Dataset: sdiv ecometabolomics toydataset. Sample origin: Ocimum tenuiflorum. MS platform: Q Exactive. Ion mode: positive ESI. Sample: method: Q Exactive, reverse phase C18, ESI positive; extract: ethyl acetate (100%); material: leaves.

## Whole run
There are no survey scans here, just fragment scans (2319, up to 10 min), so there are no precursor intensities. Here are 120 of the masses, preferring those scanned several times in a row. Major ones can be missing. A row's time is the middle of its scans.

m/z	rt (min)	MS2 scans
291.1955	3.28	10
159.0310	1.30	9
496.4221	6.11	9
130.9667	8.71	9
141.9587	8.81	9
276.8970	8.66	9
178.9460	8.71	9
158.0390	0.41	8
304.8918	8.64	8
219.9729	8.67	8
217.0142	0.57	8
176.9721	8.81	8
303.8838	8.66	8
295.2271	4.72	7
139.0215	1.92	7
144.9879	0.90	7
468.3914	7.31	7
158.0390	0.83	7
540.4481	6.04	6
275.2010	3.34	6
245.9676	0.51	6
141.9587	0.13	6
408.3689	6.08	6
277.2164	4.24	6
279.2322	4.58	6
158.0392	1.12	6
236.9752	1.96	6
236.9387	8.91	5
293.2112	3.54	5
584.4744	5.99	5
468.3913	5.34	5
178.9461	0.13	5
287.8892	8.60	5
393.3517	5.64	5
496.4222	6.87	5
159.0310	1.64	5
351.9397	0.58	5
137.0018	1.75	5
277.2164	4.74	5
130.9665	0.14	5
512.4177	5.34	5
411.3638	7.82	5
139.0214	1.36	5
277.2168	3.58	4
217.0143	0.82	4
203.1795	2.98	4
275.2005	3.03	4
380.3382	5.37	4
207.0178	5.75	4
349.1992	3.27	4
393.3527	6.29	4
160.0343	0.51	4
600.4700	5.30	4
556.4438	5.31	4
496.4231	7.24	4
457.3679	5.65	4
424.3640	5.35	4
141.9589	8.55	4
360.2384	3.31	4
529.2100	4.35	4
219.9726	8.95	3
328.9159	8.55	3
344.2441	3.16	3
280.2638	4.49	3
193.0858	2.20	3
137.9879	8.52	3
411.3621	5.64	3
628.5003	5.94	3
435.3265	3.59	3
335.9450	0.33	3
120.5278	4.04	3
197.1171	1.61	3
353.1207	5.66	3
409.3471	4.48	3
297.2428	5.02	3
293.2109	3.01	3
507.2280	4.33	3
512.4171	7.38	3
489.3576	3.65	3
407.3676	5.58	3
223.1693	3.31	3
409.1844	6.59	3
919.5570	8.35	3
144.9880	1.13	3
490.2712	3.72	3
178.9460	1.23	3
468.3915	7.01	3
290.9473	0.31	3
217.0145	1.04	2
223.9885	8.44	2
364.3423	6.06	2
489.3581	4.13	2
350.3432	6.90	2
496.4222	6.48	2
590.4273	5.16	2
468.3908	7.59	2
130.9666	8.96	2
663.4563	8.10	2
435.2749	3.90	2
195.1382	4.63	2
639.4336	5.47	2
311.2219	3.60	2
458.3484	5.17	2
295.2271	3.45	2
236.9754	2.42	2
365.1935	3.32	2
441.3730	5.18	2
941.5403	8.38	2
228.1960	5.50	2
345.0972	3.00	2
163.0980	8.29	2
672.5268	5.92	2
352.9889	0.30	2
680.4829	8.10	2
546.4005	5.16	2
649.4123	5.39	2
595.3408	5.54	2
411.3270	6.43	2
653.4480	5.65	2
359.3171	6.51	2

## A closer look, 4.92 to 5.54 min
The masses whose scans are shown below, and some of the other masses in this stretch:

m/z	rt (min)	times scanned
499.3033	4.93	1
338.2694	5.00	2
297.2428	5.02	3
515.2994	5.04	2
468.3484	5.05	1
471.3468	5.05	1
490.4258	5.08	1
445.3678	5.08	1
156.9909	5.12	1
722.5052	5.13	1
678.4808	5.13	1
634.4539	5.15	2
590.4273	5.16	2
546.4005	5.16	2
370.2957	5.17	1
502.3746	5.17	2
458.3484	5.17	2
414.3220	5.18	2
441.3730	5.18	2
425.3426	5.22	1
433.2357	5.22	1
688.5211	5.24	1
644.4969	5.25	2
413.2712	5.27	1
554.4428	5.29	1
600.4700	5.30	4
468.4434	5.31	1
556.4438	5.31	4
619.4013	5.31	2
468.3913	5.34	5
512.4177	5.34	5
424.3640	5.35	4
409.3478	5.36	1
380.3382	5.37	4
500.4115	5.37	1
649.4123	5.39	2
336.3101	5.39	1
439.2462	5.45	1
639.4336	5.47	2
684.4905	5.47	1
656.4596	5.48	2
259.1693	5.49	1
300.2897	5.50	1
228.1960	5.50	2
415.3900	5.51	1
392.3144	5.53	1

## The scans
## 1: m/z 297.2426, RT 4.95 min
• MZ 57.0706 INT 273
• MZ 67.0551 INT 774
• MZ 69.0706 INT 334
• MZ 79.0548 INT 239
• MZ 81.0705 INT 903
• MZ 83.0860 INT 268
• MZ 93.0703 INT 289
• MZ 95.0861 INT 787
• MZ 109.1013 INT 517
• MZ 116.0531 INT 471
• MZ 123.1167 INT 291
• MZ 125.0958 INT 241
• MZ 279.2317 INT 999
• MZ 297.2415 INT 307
Ion formula C18H33O3+; adduct and structure open.
Peak assignments:
57.0706: C4H9+
67.0551: C5H7+
69.0706: C5H9+
79.0548: C6H7+
81.0705: C6H9+
83.0860: C6H11+
93.0703: C7H9+
95.0861: C7H11+
109.1013: C8H13+
123.1167: C9H15+
125.0958: C8H13O+
279.2317: C18H31O2+
297.2415: C18H33O3+ (precursor)

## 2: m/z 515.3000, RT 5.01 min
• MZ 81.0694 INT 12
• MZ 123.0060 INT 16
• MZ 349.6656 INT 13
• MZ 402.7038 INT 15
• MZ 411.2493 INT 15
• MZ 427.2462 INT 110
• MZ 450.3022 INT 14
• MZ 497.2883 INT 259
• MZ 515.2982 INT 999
Ranked ion formulas (unconfirmed): C29H40N4NaO3+, score 0.09.

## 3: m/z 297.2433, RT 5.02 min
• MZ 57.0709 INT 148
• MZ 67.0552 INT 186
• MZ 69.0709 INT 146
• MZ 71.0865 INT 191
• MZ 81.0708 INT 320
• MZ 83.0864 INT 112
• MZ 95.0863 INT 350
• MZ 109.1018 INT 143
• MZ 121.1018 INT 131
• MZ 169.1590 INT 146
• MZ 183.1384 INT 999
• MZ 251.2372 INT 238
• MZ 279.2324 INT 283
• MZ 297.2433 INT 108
Ion formula C18H33O3+; adduct and structure open.
Peak assignments:
57.0709: C4H9+
67.0552: C5H7+
69.0709: C5H9+
71.0865: C5H11+
81.0708: C6H9+
83.0864: C6H11+
95.0863: C7H11+
109.1018: C8H13+
121.1018: C9H13+
169.1590: C11H21O+
183.1384: C11H19O2+
251.2372: C17H31O+
279.2324: C18H31O2+
297.2433: C18H33O3+ (precursor)

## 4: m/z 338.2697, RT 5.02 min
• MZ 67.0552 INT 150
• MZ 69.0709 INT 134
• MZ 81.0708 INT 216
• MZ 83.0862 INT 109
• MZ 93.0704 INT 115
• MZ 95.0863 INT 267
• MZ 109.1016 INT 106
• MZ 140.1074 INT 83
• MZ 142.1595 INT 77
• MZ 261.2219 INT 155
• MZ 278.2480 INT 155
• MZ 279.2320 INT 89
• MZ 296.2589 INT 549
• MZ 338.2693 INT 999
Ion formula C20H36NO3+; adduct and structure open.
Peak assignments:
67.0552: C5H7+
69.0709: C5H9+
81.0708: C6H9+
83.0862: C6H11+
93.0704: C7H9+
95.0863: C7H11+
109.1016: C8H13+
140.1074: C8H14NO+
142.1595: C9H20N+
261.2219: C18H29O+
278.2480: C18H32NO+
279.2320: C18H31O2+
296.2589: C18H34NO2+
338.2693: C20H36NO3+ (precursor)

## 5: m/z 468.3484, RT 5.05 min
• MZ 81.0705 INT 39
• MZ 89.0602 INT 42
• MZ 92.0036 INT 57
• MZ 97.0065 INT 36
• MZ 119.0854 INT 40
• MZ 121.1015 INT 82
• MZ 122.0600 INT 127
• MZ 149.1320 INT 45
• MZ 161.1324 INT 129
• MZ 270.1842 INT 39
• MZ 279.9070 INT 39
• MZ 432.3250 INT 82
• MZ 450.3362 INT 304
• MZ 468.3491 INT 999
Ion formula probably C30H46NO3+.
Peak assignments:
81.0705: C6H9+
119.0854: C9H11+
121.1015: C9H13+
122.0600: C7H8NO+
149.1320: C11H17+
161.1324: C12H17+
432.3250: C30H42NO+
450.3362: C30H44NO2+
468.3491: C30H46NO3+ (precursor)

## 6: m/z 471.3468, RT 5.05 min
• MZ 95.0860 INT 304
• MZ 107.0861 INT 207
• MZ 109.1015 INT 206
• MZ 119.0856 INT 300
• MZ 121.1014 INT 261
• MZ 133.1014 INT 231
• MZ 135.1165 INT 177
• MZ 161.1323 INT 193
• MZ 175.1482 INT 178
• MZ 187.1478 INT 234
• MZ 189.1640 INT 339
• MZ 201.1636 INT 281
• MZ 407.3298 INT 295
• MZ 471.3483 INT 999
[M+H]+ of C30H46O4, probably enoxolone, CC1(C(=O)O)CCC2(C)CCC3(C)C(=CC(=O)C4C5(C)CCC(O)C(C)(C)C5CCC43C)C2C1.
Chance of each structure for C30H46O4 [M+H]+:
enoxolone, CC1(C(=O)O)CCC2(C)CCC3(C)C(=CC(=O)C4C5(C)CCC(O)C(C)(C)C5CCC43C)C2C1 0.84
something else 0.16
Peak assignments:
95.0860: C7H11+
107.0861: C8H11+
109.1015: C8H13+
119.0856: C9H11+
121.1014: C9H13+
133.1014: C10H13+
135.1165: C10H15+
161.1323: C12H17+
175.1482: C13H19+
187.1478: C14H19+
189.1640: C14H21+
201.1636: C15H21+
407.3298: C29H43O+
471.3483: C30H47O4+ (precursor)

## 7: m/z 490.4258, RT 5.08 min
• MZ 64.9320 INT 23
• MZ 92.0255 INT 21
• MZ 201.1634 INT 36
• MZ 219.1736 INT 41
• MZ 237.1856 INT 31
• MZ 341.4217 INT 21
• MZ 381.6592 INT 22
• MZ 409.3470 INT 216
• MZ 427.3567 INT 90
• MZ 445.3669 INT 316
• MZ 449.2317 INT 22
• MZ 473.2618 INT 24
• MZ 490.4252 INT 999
Ion formula C31H56NO3+; adduct and structure open.
Peak assignments:
201.1634: C15H21+
237.1856: C15H25O2+
409.3470: C29H45O+
427.3567: C29H47O2+
445.3669: C29H49O3+
490.4252: C31H56NO3+ (precursor)

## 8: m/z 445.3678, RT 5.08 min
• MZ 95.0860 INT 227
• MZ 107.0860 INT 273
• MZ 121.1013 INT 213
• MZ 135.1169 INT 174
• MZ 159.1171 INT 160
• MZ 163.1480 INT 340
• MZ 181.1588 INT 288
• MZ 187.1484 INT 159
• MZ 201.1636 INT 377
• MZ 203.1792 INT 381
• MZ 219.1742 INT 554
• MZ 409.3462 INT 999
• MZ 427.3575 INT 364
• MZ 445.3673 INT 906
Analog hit: Panaxadiol | CC1(C)CCCC(C)(C2CCC3(C)C2C(O)CC2C4(C)CCC(O)C(C)(C)C4CCC23C)O1 | [M+H-H2O]+ | delta +1.9793 | +O -CH2. 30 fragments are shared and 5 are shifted. Ion formula C29H49O3+. The scaffold is a hypothesis.
Peak assignments:
95.0860: C7H11+
107.0860: C8H11+
121.1013: C9H13+
135.1169: C10H15+
159.1171: C12H15+
163.1480: C12H19+
187.1484: C14H19+
201.1636: C15H21+
203.1792: C15H23+
219.1742: C15H23O+
409.3462: C29H45O+
427.3575: C29H47O2+
445.3673: C29H49O3+ (precursor)

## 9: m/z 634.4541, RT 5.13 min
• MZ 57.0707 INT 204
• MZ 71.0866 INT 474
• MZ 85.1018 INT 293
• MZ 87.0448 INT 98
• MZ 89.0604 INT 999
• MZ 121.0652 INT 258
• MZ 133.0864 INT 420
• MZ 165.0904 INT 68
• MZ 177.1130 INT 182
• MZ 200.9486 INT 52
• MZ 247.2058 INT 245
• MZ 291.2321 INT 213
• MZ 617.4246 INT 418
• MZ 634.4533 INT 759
[M+NH4]+ of C33H60O10. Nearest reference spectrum Nonoxynol-9, CCCCCCCCCc1ccc(OCCOCCOCCOCCOCCOCCOCCOCCOCCO)cc1; the fit is partial, so an isomer is as likely.
Peak assignments:
57.0707: C4H9+
71.0866: C5H11+
85.1018: C6H13+
87.0448: C4H7O2+
89.0604: C4H9O2+
121.0652: C8H9O+
133.0864: C6H13O3+
177.1130: C8H17O4+
247.2058: C17H27O+
291.2321: C19H31O2+
617.4246: C33H61O10+
634.4533: C33H64NO10+ (precursor)

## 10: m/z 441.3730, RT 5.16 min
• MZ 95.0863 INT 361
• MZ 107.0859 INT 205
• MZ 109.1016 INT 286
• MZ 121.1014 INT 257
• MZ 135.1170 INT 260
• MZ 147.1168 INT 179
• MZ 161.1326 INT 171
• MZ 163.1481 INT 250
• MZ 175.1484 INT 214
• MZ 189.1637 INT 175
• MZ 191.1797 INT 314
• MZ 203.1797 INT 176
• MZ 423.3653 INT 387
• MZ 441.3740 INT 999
Ion formula C30H49O2+; adduct and structure open. Class: Prenol lipids.
Peak assignments:
95.0863: C7H11+
107.0859: C8H11+
109.1016: C8H13+
121.1014: C9H13+
135.1170: C10H15+
147.1168: C11H15+
161.1326: C12H17+
163.1481: C12H19+
175.1484: C13H19+
189.1637: C14H21+
191.1797: C14H23+
203.1797: C15H23+
423.3653: C30H47O+
441.3740: C30H49O2+ (precursor)

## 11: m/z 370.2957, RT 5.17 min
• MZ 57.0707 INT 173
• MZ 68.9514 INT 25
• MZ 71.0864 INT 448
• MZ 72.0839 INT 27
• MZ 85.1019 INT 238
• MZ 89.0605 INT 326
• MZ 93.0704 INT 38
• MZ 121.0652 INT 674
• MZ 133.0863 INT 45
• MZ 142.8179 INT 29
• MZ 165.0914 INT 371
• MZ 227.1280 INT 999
Ion C21H40NO4+, likely [M+NH4]+ of C21H36O4; structure open.
Peak assignments:
57.0707: C4H9+
71.0864: C5H11+
85.1019: C6H13+
121.0652: C8H9O+
165.0914: C10H13O2+
227.1280: C12H19O4+

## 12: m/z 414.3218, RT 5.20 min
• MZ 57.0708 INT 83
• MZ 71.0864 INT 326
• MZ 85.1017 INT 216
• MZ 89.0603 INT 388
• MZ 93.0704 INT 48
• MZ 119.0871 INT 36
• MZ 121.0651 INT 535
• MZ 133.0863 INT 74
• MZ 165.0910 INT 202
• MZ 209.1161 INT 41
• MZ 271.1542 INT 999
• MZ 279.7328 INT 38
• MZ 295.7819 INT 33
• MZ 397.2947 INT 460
Ion formula C23H44NO5+; adduct and structure open.
Peak assignments:
57.0708: C4H9+
71.0864: C5H11+
85.1017: C6H13+
93.0704: C7H9+
121.0651: C8H9O+
165.0910: C10H13O2+
271.1542: C14H23O5+
397.2947: C23H41O5+

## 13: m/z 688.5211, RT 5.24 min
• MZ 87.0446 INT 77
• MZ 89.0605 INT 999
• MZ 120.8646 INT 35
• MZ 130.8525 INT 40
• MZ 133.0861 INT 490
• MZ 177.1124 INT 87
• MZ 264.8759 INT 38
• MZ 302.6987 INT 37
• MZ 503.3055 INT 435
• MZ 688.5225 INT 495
Ion C34H74NO12+, likely [M+NH4]+ of C34H70O12; structure open.
Chance of each structure for C34H70O12 [M+NH4]+:
CCCCCCCCCCCCOCCOCCOCCOCCOCCOCCOCCOCCOCCOCCOCCO 0.36
CCCCCCCCCCC(C)OCCOCCOCCOCCOCCOCCOCCOCCOCCOCCOCCO (in silico) 0.04
something else 0.60
Peak assignments:
87.0446: C4H7O2+
89.0605: C4H9O2+
133.0861: C6H13O3+
177.1124: C8H17O4+
503.3055: C22H47O12+
688.5225: C34H74NO12+ (precursor)

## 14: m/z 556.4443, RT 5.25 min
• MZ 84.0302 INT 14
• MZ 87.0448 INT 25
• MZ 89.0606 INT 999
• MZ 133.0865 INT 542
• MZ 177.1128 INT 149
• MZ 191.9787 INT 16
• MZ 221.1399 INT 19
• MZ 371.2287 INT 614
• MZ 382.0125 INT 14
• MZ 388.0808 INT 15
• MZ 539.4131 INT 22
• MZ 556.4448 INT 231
Ion C28H62NO9+, likely [M+NH4]+ of C28H58O9; structure open. Class: Organooxygen compounds.
Chance of each structure for C28H58O9 [M+NH4]+:
Octaethylene glycol monododecyl ether, CCCCCCCCCCCCOCCOCCOCCOCCOCCOCCOCCOCCO 0.55
something else 0.45
Peak assignments:
89.0606: C4H9O2+
133.0865: C6H13O3+
177.1128: C8H17O4+
371.2287: C16H35O9+
556.4448: C28H62NO9+ (precursor)

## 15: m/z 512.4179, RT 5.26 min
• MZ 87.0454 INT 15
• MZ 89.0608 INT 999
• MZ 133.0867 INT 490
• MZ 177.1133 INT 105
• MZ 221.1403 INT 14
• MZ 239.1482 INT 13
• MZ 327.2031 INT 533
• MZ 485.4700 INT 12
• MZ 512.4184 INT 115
Ion C26H58NO8+, likely [M+NH4]+ of C26H54O8; structure open.
Peak assignments:
89.0608: C4H9O2+
133.0867: C6H13O3+
177.1133: C8H17O4+
327.2031: C14H31O8+
512.4184: C26H58NO8+ (precursor)

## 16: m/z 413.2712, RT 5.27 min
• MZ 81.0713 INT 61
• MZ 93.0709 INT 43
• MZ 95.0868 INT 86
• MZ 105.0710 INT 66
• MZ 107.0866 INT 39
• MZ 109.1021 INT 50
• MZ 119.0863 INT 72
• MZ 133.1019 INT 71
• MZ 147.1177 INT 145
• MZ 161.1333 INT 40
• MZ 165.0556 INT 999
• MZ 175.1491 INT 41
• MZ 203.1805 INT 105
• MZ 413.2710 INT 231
By mass alone: 147.1177 C11H15+, 133.1019 C10H13+, 119.0863 C9H11+, 109.1021 C8H13+, 105.0710 C8H9+. Ranked ion formulas (unconfirmed): C23H41O4S+, score 0.18. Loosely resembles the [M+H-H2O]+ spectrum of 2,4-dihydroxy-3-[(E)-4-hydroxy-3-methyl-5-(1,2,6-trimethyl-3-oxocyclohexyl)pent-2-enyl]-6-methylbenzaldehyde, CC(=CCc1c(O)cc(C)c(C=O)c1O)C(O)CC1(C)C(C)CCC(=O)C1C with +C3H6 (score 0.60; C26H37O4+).

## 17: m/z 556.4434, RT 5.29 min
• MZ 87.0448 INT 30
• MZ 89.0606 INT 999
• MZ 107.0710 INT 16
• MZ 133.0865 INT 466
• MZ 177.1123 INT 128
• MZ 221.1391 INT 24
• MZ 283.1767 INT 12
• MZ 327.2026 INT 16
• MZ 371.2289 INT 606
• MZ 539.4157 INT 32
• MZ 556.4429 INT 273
Ion C28H62NO9+, likely [M+NH4]+ of C28H58O9; structure open.
Chance of each structure for C28H58O9 [M+NH4]+:
Octaethylene glycol monododecyl ether, CCCCCCCCCCCCOCCOCCOCCOCCOCCOCCOCCOCCO 0.54
something else 0.46
Peak assignments:
89.0606: C4H9O2+
133.0865: C6H13O3+
177.1123: C8H17O4+
371.2289: C16H35O9+
556.4429: C28H62NO9+ (precursor)

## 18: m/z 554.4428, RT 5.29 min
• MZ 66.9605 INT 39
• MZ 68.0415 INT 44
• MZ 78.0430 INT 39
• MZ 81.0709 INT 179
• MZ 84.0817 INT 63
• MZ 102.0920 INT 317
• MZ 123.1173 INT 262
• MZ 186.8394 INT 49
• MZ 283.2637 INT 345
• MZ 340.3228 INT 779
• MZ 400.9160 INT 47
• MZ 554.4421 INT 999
Ion formula C32H60NO6+; adduct and structure open. Class: Fatty Acyls.
Peak assignments:
81.0709: C6H9+
84.0817: C5H10N+
102.0920: C5H12NO+
123.1173: C9H15+
283.2637: C18H35O2+
340.3228: C21H42NO2+
554.4421: C32H60NO6+ (precursor)

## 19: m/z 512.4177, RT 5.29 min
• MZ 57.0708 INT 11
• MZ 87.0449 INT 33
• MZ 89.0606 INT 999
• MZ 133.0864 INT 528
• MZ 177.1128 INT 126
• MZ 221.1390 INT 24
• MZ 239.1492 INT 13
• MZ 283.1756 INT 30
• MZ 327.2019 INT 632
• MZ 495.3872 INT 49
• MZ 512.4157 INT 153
Ion C26H58NO8+, likely [M+NH4]+ of C26H54O8; structure open. Class: Organooxygen compounds.
Peak assignments:
89.0606: C4H9O2+
133.0864: C6H13O3+
177.1128: C8H17O4+
327.2019: C14H31O8+
512.4157: C26H58NO8+ (precursor)

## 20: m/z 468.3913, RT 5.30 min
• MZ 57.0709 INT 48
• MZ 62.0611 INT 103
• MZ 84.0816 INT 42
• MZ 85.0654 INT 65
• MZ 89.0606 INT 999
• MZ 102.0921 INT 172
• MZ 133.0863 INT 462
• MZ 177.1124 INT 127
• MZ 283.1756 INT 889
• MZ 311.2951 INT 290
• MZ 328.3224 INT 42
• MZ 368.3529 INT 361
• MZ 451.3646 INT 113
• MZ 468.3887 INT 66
Ion formula C24H54NO7+; adduct and structure open.
Peak assignments:
57.0709: C4H9+
85.0654: C5H9O+
283.1756: C12H27O7+
368.3529: C23H46NO2+
451.3646: C24H51O7+
468.3887: C24H54NO7+ (precursor)

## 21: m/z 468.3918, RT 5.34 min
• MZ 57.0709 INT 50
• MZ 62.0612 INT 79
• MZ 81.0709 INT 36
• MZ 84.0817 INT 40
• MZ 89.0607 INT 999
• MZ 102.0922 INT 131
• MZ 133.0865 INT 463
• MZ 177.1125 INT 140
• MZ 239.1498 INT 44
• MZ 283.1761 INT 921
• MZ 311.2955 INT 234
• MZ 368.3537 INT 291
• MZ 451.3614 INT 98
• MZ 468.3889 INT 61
Ion formula C24H54NO7+; adduct and structure open.
Peak assignments:
57.0709: C4H9+
239.1498: C10H23O6+
283.1761: C12H27O7+
368.3537: C23H46NO2+
468.3889: C24H54NO7+ (precursor)

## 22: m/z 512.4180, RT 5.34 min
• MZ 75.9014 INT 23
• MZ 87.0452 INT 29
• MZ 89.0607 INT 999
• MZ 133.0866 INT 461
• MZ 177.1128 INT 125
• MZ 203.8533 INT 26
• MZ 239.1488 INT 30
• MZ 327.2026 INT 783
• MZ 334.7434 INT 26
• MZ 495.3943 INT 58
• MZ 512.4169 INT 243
Ion C26H58NO8+, likely [M+NH4]+ of C26H54O8; structure open.
Peak assignments:
89.0607: C4H9O2+
133.0866: C6H13O3+
177.1128: C8H17O4+
327.2026: C14H31O8+
512.4169: C26H58NO8+ (precursor)

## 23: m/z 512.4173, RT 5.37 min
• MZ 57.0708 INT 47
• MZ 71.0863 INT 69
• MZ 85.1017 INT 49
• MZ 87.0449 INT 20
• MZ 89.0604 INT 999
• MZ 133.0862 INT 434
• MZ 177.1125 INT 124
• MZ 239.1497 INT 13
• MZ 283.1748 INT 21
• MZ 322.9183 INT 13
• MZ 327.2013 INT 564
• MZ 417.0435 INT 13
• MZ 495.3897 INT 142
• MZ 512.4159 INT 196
Ion C26H58NO8+, likely [M+NH4]+ of C26H54O8; structure open. Class: Organooxygen compounds.
Peak assignments:
57.0708: C4H9+
71.0863: C5H11+
85.1017: C6H13+
89.0604: C4H9O2+
133.0862: C6H13O3+
177.1125: C8H17O4+
327.2013: C14H31O8+
495.3897: C26H55O8+
512.4159: C26H58NO8+ (precursor)

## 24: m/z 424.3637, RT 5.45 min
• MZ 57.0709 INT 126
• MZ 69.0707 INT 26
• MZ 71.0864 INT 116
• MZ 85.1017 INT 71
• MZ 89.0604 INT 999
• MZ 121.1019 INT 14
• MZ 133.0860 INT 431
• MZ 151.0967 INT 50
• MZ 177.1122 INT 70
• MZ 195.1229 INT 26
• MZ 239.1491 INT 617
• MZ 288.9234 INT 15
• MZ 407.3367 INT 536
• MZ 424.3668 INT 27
Laureth-5, CCCCCCCCCCCCOCCOCCOCCOCCOCCO or a close isomer (C22H46O6, [M+NH4]+). Class: Organooxygen compounds.
Chance of each structure for C22H46O6 [M+NH4]+:
Laureth-5, CCCCCCCCCCCCOCCOCCOCCOCCOCCO 0.45
something else 0.55
Peak assignments:
57.0709: C4H9+
71.0864: C5H11+
85.1017: C6H13+
151.0967: C6H15O4+
239.1491: C10H23O6+
407.3367: C22H47O6+
424.3668: C22H50NO6+ (precursor)

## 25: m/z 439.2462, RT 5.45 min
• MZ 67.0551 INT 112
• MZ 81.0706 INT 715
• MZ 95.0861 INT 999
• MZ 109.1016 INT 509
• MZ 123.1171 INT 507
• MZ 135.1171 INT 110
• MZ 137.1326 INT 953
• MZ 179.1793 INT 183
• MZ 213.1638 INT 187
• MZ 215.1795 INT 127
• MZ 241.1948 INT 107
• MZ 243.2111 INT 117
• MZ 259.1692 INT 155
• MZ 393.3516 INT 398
By mass alone: 137.1326 C10H17+, 135.1171 C10H15+, 123.1171 C9H15+, 109.1016 C8H13+, 95.0861 C7H11+, 81.0706 C6H9+, 67.0551 C5H7+. Ranked ion formulas (unconfirmed): C20H40O8P+, score 0.46; C27H35O5+, score 0.16.

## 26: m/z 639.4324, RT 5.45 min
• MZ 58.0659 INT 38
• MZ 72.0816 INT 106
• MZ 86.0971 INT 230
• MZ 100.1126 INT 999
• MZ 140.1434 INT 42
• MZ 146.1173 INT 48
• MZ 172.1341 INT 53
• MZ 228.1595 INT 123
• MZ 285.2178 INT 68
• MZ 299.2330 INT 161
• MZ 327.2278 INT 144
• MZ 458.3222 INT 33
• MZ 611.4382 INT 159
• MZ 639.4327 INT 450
Ion C33H59N4O8+, likely [M+H]+ of C33H58N4O8; structure open.
Peak assignments:
72.0816: C4H10N+
86.0971: C5H12N+
100.1126: C6H14N+
140.1434: C9H18N+
146.1173: C7H16NO2+
172.1341: C9H18NO2+
228.1595: C12H22NO3+
285.2178: C15H29N2O3+
299.2330: C16H31N2O3+
327.2278: C17H31N2O4+
611.4382: C32H59N4O7+
639.4327: C33H59N4O8+ (precursor)

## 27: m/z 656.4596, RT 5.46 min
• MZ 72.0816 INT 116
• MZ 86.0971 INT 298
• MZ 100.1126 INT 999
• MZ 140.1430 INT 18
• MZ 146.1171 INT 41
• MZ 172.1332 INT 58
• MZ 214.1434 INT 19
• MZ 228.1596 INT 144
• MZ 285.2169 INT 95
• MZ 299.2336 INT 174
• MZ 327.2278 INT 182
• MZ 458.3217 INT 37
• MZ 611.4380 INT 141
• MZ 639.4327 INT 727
Appears at about the same time as scan 26, and together they fit one molecule, C33H58N4O8, as [M+H]+ there and [M+NH4]+ here. So this ion is probably C33H62N5O8+.
Chance of each structure for C33H58N4O8 [M+NH4]+:
CC(C)CC1NC(=O)C(C(C)C)NC(=O)CC(C)COC(=O)C(CC(C)C)N(C)C(=O)C(C(C)C)NC(=O)C(C(C)C)OC1=O 0.16
Sporidesmolide-I, CC(C)CC1N=C(O)C(C(C)C)N=C(O)C(C(C)C)OC(=O)C(CC(C)C)N(C)C(=O)C(C(C)C)N=C(O)C(C(C)C)OC1=O 0.07
something else 0.77
Peak assignments:
72.0816: C4H10N+
86.0971: C5H12N+
100.1126: C6H14N+
146.1171: C7H16NO2+
172.1332: C9H18NO2+
228.1596: C12H22NO3+
299.2336: C16H31N2O3+
327.2278: C17H31N2O4+
611.4380: C32H59N4O7+
639.4327: C33H59N4O8+

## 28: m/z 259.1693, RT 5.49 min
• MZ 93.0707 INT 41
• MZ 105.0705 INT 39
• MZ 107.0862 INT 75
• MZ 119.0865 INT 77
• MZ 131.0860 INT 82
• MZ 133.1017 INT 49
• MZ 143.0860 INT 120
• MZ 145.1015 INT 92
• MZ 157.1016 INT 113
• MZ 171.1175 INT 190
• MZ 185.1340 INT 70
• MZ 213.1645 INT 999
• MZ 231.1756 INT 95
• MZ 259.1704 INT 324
Ion formula C17H23O2+; adduct and structure open.
Peak assignments:
93.0707: C7H9+
107.0862: C8H11+
119.0865: C9H11+
131.0860: C10H11+
133.1017: C10H13+
143.0860: C11H11+
145.1015: C11H13+
157.1016: C12H13+
171.1175: C13H15+
185.1340: C14H17+
213.1645: C16H21+
231.1756: C16H23O+
259.1704: C17H23O2+ (precursor)

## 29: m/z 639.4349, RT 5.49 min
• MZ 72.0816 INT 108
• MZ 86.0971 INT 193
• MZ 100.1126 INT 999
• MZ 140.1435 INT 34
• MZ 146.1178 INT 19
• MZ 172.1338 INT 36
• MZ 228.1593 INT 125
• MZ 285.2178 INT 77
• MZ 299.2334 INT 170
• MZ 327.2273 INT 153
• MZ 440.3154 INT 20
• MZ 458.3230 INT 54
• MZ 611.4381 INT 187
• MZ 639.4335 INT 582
Ion C33H59N4O8+, likely [M+H]+ of C33H58N4O8; structure open.
Peak assignments:
72.0816: C4H10N+
86.0971: C5H12N+
100.1126: C6H14N+
228.1593: C12H22NO3+
285.2178: C15H29N2O3+
299.2334: C16H31N2O3+
327.2273: C17H31N2O4+
458.3230: C23H44N3O6+
611.4381: C32H59N4O7+
639.4335: C33H59N4O8+ (precursor)

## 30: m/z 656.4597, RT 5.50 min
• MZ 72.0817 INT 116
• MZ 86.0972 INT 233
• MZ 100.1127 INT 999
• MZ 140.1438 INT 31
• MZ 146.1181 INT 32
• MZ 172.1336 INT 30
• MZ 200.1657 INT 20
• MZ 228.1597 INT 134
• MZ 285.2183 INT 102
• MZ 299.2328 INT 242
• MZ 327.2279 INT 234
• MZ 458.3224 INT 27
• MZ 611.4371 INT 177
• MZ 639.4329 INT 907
Appears at about the same time as scan 26, and together they fit one molecule, C33H58N4O8, as [M+H]+ there and [M+NH4]+ here. So this ion is probably C33H62N5O8+.
Chance of each structure for C33H58N4O8 [M+NH4]+:
CC(C)CC1NC(=O)C(C(C)C)NC(=O)CC(C)COC(=O)C(CC(C)C)N(C)C(=O)C(C(C)C)NC(=O)C(C(C)C)OC1=O 0.16
Sporidesmolide-I, CC(C)CC1N=C(O)C(C(C)C)N=C(O)C(C(C)C)OC(=O)C(CC(C)C)N(C)C(=O)C(C(C)C)N=C(O)C(C(C)C)OC1=O 0.07
something else 0.77
Peak assignments:
72.0817: C4H10N+
86.0972: C5H12N+
100.1127: C6H14N+
228.1597: C12H22NO3+
285.2183: C15H29N2O3+
299.2328: C16H31N2O3+
327.2279: C17H31N2O4+
611.4371: C32H59N4O7+
639.4329: C33H59N4O8+

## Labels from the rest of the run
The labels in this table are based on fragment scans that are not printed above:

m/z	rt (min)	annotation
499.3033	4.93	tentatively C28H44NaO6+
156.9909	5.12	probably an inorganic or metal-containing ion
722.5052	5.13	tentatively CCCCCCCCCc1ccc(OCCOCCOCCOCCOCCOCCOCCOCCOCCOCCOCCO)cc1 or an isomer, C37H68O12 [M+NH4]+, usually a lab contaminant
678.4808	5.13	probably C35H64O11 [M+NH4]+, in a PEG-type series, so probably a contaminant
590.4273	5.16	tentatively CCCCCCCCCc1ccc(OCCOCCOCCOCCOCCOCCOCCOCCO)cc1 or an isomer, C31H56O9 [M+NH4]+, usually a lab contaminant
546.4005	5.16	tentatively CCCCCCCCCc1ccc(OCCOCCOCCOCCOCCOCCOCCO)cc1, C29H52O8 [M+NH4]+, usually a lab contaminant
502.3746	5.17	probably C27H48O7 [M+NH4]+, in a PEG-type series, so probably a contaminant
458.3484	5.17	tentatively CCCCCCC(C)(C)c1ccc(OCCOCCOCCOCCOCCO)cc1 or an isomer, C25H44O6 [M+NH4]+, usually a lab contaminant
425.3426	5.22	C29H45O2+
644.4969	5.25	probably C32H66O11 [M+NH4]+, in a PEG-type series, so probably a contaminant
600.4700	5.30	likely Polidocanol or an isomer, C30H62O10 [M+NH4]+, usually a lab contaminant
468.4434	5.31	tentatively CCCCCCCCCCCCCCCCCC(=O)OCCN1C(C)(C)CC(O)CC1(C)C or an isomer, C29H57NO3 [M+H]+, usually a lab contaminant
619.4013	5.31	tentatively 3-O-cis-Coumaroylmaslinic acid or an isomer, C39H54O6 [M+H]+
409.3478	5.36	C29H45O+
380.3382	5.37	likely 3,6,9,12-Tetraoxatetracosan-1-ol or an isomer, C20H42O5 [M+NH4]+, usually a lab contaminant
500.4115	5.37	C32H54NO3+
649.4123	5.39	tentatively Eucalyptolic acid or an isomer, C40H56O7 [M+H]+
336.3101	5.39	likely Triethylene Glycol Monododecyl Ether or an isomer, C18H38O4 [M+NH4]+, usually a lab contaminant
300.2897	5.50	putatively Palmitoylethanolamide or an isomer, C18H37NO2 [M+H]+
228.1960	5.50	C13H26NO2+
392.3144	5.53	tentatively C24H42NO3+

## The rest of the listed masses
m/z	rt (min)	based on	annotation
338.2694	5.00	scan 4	C20H36NO3+
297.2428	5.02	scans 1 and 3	C18H33O3+
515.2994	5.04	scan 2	unlabelled
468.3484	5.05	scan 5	tentatively C30H46NO3+
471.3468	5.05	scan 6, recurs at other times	likely enoxolone, C30H46O4 [M+H]+ (perhaps background, or a peak's tail)
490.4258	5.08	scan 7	C31H56NO3+
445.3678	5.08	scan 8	C29H49O3+
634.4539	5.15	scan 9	tentatively Nonoxynol-9 or an isomer, C33H60O10 [M+NH4]+, usually a lab contaminant
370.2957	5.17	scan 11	probably C21H36O4 [M+NH4]+, in a PEG-type series, so probably a contaminant
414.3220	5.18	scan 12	C23H44NO5+, in a PEG-type series, so probably a contaminant
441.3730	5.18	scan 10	C30H49O2+
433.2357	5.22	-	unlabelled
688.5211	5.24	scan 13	probably C34H70O12 [M+NH4]+, in a PEG-type series, so probably a contaminant
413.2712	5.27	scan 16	unlabelled
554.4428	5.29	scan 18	C32H60NO6+
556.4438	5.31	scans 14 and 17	probably C28H58O9 [M+NH4]+, in a PEG-type series, so probably a contaminant
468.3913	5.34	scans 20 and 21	C24H54NO7+, in a PEG-type series, so probably a contaminant
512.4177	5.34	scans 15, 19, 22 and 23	probably C26H54O8 [M+NH4]+, in a PEG-type series, so probably a contaminant
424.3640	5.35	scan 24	Laureth-5 or an isomer, C22H46O6 [M+NH4]+, usually a lab contaminant
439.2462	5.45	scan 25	unlabelled
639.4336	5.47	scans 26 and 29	probably C33H58N4O8 [M+H]+
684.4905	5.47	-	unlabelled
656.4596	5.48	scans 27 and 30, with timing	probably [M+NH4]+ of the molecule that gives 639.4336 (C33H58N4O8)
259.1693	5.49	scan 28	C17H23O2+
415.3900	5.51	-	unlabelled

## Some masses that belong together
- At 5.47 min, 2 masses probably come from one molecule, C33H58N4O8: 639.4336 [M+H]+ and 656.4596 [M+NH4]+.